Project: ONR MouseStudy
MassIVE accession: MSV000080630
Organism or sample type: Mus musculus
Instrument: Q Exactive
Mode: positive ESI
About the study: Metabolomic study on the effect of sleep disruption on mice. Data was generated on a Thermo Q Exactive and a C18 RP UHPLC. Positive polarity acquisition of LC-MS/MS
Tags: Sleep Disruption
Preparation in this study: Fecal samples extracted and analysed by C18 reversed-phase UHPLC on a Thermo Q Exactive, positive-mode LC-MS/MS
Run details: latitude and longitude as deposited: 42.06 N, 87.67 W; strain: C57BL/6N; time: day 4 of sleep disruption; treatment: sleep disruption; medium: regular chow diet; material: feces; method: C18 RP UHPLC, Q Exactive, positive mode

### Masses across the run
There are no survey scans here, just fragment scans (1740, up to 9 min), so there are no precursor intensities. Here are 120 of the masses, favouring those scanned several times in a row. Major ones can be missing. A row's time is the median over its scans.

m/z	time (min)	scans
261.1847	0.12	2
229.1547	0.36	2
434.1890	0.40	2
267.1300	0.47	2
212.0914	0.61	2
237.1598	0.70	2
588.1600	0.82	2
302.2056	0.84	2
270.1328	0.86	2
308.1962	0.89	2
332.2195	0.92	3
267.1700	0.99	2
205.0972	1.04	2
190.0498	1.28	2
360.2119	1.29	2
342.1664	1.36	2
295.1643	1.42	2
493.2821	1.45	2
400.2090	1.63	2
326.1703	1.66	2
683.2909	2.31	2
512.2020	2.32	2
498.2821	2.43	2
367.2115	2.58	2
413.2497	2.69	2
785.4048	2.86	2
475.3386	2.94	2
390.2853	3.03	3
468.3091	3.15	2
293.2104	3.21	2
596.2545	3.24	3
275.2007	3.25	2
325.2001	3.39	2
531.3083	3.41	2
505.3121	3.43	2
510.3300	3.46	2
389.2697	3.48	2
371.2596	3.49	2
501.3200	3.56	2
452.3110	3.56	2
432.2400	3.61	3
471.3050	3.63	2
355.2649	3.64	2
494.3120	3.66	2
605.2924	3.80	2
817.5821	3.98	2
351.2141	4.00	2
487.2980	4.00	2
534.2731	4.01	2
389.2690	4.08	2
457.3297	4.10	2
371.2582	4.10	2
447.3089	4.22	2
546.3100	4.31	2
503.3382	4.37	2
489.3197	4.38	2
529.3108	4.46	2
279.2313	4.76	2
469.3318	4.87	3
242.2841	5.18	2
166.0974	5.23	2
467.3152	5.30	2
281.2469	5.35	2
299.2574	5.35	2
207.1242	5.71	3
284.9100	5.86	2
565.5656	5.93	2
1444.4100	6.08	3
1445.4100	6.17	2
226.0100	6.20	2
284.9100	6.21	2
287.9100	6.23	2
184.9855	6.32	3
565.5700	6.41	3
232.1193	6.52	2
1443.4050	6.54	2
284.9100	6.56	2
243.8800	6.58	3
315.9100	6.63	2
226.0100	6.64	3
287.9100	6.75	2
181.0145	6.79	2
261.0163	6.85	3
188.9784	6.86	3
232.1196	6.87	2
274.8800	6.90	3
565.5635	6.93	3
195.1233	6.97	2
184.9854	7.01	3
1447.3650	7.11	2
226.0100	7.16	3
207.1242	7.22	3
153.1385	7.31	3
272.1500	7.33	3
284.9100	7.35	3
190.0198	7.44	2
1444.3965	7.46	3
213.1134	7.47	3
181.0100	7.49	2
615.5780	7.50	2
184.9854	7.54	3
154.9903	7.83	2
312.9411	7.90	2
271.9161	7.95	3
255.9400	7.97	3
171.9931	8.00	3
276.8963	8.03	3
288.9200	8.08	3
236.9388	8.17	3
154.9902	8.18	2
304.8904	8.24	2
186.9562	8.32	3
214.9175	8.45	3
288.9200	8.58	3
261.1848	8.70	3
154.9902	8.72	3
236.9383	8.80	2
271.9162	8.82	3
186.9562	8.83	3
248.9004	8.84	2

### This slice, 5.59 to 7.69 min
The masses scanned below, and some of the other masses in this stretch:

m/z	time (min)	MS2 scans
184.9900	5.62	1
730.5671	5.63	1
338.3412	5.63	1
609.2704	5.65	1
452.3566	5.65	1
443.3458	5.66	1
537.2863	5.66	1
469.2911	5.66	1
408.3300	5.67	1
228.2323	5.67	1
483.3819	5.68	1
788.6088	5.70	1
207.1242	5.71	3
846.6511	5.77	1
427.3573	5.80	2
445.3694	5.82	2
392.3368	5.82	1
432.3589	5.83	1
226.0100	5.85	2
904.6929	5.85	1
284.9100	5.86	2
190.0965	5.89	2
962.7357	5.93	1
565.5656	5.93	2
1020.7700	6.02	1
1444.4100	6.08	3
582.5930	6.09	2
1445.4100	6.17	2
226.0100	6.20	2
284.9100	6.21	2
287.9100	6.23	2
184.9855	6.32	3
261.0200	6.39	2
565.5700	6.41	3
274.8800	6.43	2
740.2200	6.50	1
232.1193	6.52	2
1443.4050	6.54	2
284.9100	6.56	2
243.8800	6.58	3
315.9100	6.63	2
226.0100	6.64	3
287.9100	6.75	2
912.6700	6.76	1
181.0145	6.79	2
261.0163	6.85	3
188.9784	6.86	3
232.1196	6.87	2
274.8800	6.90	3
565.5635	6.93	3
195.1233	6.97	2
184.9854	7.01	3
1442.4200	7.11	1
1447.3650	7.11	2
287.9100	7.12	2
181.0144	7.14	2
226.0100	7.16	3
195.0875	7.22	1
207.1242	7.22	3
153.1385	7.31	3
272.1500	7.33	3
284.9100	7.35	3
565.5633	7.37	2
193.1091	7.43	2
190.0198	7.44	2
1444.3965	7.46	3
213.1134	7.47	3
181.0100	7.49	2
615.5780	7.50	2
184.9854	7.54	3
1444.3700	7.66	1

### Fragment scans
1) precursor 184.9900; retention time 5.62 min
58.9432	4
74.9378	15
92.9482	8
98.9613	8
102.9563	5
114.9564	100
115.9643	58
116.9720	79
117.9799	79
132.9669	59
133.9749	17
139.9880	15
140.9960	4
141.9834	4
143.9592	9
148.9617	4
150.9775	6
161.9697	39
Likely inorganic or metal-containing ion. (p = 0.80)

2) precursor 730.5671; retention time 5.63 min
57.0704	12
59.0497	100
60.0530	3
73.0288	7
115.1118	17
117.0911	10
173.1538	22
Ion C37H80NO12+, likely [M+NH4]+ of C37H76O12; structure open. (p = 0.80).
Chance of each structure for C37H76O12 [M+NH4]+: CCCCOCC(C)OCC(C)OCC(C)OCC(C)OCC(C)OCC(C)OCC(C)OCC(C)OCC(C)OCC(C)OCC(C)O 0.20; CCCCOC(C)COC(C)COC(C)COC(C)COC(C)COC(C)COC(C)COC(C)COC(C)COC(C)COC(C)CO 0.11; none of these 0.69
Peak assignments: 57.0704: C4H9+; 59.0497: C3H7O+; 73.0288: C3H5O2+; 115.1118: C7H15O+; 117.0911: C6H13O2+; 173.1538: C10H21O2+

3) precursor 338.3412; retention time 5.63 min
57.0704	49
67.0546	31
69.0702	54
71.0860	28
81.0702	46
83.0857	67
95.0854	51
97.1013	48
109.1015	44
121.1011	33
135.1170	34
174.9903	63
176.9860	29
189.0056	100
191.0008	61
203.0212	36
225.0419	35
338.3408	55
Composition C22H44NO+; not identified further. (p = 1.00).
Peak assignments: 57.0704: C4H9+; 67.0546: C5H7+; 69.0702: C5H9+; 71.0860: C5H11+; 81.0702: C6H9+; 83.0857: C6H11+; 95.0854: C7H11+; 97.1013: C7H13+; 109.1015: C8H13+; 121.1011: C9H13+; 135.1170: C10H15+; 338.3408: C22H44NO+ precursor

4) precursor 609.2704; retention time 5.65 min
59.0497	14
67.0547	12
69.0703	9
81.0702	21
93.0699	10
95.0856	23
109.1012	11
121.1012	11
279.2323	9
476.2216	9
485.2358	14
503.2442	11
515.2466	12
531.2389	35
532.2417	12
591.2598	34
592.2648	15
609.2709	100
Ion C35H37N4O6+, likely [M+H]+ of C35H36N4O6; structure open. This scan alone may not settle the call. (p = 0.86).
Peak assignments: 59.0497: C3H7O+; 67.0547: C5H7+; 69.0703: C5H9+; 81.0702: C6H9+; 93.0699: C7H9+; 95.0856: C7H11+; 109.1012: C8H13+; 121.1012: C9H13+; 476.2216: C32H30NO3+; 515.2466: C33H31N4O2+ loss of C2H6O4; 531.2389: C33H31N4O3+ loss of C2H6O3; 591.2598: C35H35N4O5+ loss of H2O; 609.2709: C35H37N4O6+ precursor

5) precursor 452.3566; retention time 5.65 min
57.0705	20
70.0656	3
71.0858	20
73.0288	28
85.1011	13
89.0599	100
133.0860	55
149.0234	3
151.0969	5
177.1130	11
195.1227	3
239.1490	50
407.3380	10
Ion C23H50NO7+, likely [M+NH4]+ of C23H46O7; structure open. (p = 0.86).
Chance of each structure for C23H46O7 [M+NH4]+: CCCCCCCCCCCCOCCOCCOCCOCCOCCOC=O (in silico) 0.09; C=CCCCCCCCCCOCCOCCOCCOCCOCCOCCO 0.07; none of these 0.84
Peak assignments: 57.0705: C4H9+; 71.0858: C5H11+; 73.0288: C3H5O2+; 85.1011: C6H13+; 89.0599: C4H9O2+; 133.0860: C6H13O3+; 151.0969: C6H15O4+; 177.1130: C8H17O4+; 239.1490: C10H23O6+; 407.3380: C22H47O6+ loss of CH3NO

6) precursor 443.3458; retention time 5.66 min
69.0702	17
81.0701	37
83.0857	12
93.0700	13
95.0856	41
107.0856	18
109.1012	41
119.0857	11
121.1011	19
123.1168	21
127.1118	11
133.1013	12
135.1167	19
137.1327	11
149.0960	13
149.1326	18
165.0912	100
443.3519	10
Small ions: 149.1326 C11H17+, 137.1327 C10H17+, 135.1167 C10H15+, 133.1013 C10H13+, 127.1118 C8H15O+, 123.1168 C9H15+, 121.1011 C9H13+, 119.0857 C9H11+, 109.1012 C8H13+, 107.0856 C8H11+, 95.0856 C7H11+, 93.0700 C7H9+, 83.0857 C6H11+, 81.0701 C6H9+, 69.0702 C5H9+. Tentative formulas, best first: C24H47N2O5+ 0.23.

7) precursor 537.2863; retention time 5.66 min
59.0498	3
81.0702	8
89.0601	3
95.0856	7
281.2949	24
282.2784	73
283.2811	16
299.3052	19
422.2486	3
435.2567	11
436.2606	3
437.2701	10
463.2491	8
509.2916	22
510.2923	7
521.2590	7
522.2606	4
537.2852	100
Ion C33H37N4O3+, likely [M+H]+ of C33H36N4O3; structure open.

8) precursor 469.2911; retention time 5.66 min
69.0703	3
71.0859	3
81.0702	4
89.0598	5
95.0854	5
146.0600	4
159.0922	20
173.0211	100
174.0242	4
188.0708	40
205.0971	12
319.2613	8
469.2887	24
Likely the lipid LPG O-16:1 (C22H45O8P, [M+H]+). This scan alone may not settle the call. (p = 0.82).
Peak assignments: 89.0598: C4H9O2+; 95.0854: C7H11+; 173.0211: C3H10O6P+; 469.2887: C22H46O8P+ precursor

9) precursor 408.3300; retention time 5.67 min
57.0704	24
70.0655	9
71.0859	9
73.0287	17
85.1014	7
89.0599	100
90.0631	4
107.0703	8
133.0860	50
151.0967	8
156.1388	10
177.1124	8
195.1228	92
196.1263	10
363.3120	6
[M+NH4]+ of C21H42O6; a weak lead is 2-[2-[2-(2-dodecoxyethoxy)ethoxy]ethoxy]ethyl formate, CCCCCCCCCCCCOCCOCCOCCOCCOC=O or something close to it. (p = 0.69).
Peak assignments: 57.0704: C4H9+; 71.0859: C5H11+; 73.0287: C3H5O2+; 85.1014: C6H13+; 107.0703: C4H11O3+; 151.0967: C6H15O4+; 156.1388: C9H18NO+; 195.1228: C8H19O5+; 363.3120: C20H43O5+ loss of CH3NO

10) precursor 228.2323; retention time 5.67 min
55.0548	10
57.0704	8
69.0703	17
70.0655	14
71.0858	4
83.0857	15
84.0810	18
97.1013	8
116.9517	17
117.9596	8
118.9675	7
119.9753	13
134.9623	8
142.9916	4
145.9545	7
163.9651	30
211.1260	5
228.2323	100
Ion C14H30NO+, likely [M+H]+ of C14H29NO; structure open. (p = 0.88).
Peak assignments: 55.0548: C4H7+; 57.0704: C4H9+; 69.0703: C5H9+; 70.0655: C4H8N+; 71.0858: C5H11+; 83.0857: C6H11+; 84.0810: C5H10N+; 97.1013: C7H13+; 228.2323: C14H30NO+ precursor

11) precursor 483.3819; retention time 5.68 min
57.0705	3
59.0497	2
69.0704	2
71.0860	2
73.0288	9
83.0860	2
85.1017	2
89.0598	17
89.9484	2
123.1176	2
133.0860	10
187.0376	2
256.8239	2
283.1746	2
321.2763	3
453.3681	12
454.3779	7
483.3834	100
Ion C30H52NaO3+, likely [M+Na]+ of C30H52O3; structure open. This scan alone may not settle the call. (p = 0.81).
Peak assignments: 57.0705: C4H9+; 59.0497: C3H7O+; 69.0704: C5H9+; 71.0860: C5H11+; 73.0288: C3H5O2+; 83.0860: C6H11+; 85.1017: C6H13+; 123.1176: C9H15+; 187.0376: C9H8NaO3+; 321.2763: C19H38NaO2+; 453.3681: C29H50NaO2+ loss of CH2O; 454.3779: C29H51NaO2+•; 483.3834: C30H52NaO3+ precursor

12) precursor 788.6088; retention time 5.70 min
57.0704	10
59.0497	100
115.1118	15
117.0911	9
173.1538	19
Ion C40H86NO13+, likely [M+NH4]+ of C40H82O13; structure open. (p = 0.88).
Chance of each structure for C40H82O13 [M+NH4]+: CCCCOCC(C)OCC(C)OCC(C)OCC(C)OCC(C)OCC(C)OCC(C)OCC(C)OCC(C)OCC(C)OCC(C)OCC(C)O 0.40; CCCCOC(C)COC(C)COC(C)COC(C)COC(C)COC(C)COC(C)COC(C)COC(C)COC(C)COC(C)COC(C)CO 0.26; none of these 0.34
Peak assignments: 57.0704: C4H9+; 59.0497: C3H7O+; 115.1118: C7H15O+; 117.0911: C6H13O2+; 173.1538: C10H21O2+

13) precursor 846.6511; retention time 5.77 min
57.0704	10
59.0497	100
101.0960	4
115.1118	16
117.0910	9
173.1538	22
Small ions: 173.1538 C10H21O2+, 117.0910 C6H13O2+, 115.1118 C7H15O+, 59.0497 C3H7O+, 57.0704 C4H9+.

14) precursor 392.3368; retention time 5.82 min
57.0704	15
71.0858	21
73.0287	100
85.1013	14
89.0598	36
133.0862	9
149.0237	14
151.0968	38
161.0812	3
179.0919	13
Ion formula probably C21H46NO5+. (p = 0.76).
Peak assignments: 57.0704: C4H9+; 71.0858: C5H11+; 73.0287: C3H5O2+; 85.1013: C6H13+; 151.0968: C6H15O4+; 179.0919: C7H15O5+

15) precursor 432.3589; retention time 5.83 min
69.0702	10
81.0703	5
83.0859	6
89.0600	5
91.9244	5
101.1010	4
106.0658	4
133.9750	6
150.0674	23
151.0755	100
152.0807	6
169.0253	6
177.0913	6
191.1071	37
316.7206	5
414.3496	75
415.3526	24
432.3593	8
Formula only (level 4): C26H45N3O2, [M+H]+.
Peak assignments: 69.0702: C5H9+; 81.0703: C6H9+; 83.0859: C6H11+; 106.0658: C7H8N+; 150.0674: C9H10O2+•; 151.0755: C9H11O2+; 177.0913: C11H13O2+; 191.1071: C12H15O2+; 414.3496: C26H44N3O+ loss of H2O; 432.3593: C26H46N3O2+ precursor

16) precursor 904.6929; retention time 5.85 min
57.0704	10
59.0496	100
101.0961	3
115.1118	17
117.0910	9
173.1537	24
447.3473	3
Ion formula probably C46H98NO15+. (p = 0.59).
Peak assignments: 57.0704: C4H9+; 59.0496: C3H7O+; 115.1118: C7H15O+; 117.0910: C6H13O2+; 173.1537: C10H21O2+

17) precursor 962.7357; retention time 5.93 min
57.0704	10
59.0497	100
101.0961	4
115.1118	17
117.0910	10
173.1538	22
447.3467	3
Small ions: 173.1538 C10H21O2+, 117.0910 C6H13O2+, 115.1118 C7H15O+, 59.0497 C3H7O+, 57.0704 C4H9+.

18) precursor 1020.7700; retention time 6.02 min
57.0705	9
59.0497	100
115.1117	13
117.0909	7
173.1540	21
Small ions: 173.1540 C10H21O2+, 59.0497 C3H7O+, 57.0705 C4H9+.

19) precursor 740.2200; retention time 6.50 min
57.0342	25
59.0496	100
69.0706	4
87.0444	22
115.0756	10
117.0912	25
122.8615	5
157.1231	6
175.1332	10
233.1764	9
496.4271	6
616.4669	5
Small ions: 157.1231 C9H17O2+, 117.0912 C6H13O2+, 115.0756 C6H11O2+, 87.0444 C4H7O2+, 59.0496 C3H7O+, 57.0342 C3H5O+. Tentative formulas, best first: C36H38NO16+ 0.32.

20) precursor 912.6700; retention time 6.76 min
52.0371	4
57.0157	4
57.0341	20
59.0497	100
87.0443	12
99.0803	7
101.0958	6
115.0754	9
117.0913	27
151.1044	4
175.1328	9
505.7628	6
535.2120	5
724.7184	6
Small ions: 117.0913 C6H13O2+, 115.0754 C6H11O2+, 87.0443 C4H7O2+, 59.0497 C3H7O+, 57.0341 C3H5O+.

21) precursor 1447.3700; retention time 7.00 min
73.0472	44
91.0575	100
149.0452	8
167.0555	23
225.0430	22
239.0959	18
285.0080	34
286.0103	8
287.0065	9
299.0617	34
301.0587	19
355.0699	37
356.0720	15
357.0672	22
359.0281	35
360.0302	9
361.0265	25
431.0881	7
Likely siloxane background ion. (p = 0.95)

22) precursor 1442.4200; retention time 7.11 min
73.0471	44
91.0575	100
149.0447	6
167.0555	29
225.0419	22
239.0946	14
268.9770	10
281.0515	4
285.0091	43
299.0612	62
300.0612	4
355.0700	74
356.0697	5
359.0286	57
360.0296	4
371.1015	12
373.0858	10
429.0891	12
Likely siloxane background ion. (p = 0.95)

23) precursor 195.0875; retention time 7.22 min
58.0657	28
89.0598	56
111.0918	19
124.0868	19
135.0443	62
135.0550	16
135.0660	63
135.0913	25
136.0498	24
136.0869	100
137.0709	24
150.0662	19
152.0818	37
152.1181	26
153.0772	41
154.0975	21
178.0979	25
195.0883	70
Composition C8H11N4O2+; not identified further. (p = 0.92).
Peak assignments: 58.0657: C3H8N+; 111.0918: C6H11N2+ loss of C2N2O2; 124.0868: C6H10N3+ loss of C2HNO2; 135.0550: C7H7N2O+ loss of CH4N2O; 135.0660: C6H7N4+ loss of C2H4O2; 136.0869: C7H10N3+ loss of CHNO2; 137.0709: C7H9N2O+ loss of CH2N2O; 150.0662: C7H8N3O+ loss of CH3NO; 152.0818: C7H10N3O+ loss of HNCO; 153.0772: C6H9N4O+ loss of C2H2O; 195.0883: C8H11N4O2+ precursor

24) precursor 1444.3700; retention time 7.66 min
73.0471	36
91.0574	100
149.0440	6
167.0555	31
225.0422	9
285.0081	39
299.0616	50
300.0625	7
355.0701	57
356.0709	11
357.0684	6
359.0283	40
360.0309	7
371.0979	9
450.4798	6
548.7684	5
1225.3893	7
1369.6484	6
Likely siloxane background ion. (p = 0.95)

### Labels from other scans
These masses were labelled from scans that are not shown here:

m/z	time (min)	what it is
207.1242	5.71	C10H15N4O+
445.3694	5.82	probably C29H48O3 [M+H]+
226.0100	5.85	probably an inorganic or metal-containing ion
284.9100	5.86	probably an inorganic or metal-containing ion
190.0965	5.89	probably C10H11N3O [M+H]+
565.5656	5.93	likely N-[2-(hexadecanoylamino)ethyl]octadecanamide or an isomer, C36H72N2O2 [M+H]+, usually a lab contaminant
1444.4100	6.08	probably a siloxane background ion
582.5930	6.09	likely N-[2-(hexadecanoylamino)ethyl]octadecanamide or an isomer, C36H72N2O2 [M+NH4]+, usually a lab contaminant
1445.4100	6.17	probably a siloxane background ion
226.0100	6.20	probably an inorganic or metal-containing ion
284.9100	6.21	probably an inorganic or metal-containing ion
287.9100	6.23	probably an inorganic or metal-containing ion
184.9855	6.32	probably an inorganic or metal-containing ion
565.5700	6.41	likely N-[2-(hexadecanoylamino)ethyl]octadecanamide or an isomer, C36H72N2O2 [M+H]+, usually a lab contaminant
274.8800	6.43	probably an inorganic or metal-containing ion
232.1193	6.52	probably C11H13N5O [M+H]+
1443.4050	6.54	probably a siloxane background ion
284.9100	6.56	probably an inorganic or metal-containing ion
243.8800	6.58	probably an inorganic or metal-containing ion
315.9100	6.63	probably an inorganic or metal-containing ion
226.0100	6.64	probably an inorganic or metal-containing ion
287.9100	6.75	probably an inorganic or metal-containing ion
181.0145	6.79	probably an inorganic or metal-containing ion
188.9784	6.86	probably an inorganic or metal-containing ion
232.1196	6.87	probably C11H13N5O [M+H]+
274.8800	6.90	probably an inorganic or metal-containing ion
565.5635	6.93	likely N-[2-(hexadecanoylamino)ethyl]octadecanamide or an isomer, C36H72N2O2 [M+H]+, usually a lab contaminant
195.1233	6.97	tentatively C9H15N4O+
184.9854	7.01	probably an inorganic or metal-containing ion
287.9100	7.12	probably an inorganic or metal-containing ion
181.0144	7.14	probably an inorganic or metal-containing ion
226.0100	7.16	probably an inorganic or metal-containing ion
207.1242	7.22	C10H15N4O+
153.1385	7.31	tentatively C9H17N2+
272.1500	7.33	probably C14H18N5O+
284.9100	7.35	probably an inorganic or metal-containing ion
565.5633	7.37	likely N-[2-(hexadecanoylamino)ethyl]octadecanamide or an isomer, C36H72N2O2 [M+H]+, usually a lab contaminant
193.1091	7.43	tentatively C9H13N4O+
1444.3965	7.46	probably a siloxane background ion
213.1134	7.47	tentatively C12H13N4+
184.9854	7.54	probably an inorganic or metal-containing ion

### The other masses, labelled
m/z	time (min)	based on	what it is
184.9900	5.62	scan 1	probably an inorganic or metal-containing ion
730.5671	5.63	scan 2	probably C37H76O12 [M+NH4]+
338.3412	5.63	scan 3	C22H44NO+
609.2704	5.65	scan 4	probably C35H36N4O6 [M+H]+
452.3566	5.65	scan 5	probably C23H46O7 [M+NH4]+
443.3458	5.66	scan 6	no label
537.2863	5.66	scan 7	probably C33H36N4O3 [M+H]+
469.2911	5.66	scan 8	likely LPG O-16:1, C22H45O8P [M+H]+
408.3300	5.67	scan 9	tentatively 2-[2-[2-(2-dodecoxyethoxy)ethoxy]ethoxy]ethyl formate or an isomer, C21H42O6 [M+NH4]+, usually a lab contaminant
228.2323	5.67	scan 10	probably C14H29NO [M+H]+
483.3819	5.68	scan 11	probably C30H52O3 [M+Na]+
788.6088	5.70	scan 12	probably C40H82O13 [M+NH4]+
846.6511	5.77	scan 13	no label
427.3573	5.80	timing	probably [M+H-H2O]+ of the molecule that gives 445.3694 (C29H48O3)
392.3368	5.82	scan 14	tentatively C21H46NO5+
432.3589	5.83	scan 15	probably C26H45N3O2 [M+H]+
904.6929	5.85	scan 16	tentatively C46H98NO15+
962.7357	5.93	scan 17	no label
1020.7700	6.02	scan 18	no label
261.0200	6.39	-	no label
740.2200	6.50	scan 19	no label
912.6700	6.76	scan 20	no label
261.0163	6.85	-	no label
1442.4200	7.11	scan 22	probably a siloxane background ion
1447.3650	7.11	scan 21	probably a siloxane background ion
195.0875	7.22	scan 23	C8H11N4O2+
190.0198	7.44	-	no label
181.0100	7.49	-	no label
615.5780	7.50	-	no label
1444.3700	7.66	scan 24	probably a siloxane background ion

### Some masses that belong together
- At 5.82 min, 2 masses probably come from one molecule, C29H48O3: 445.3694 [M+H]+ and 427.3573 [M+H-H2O]+.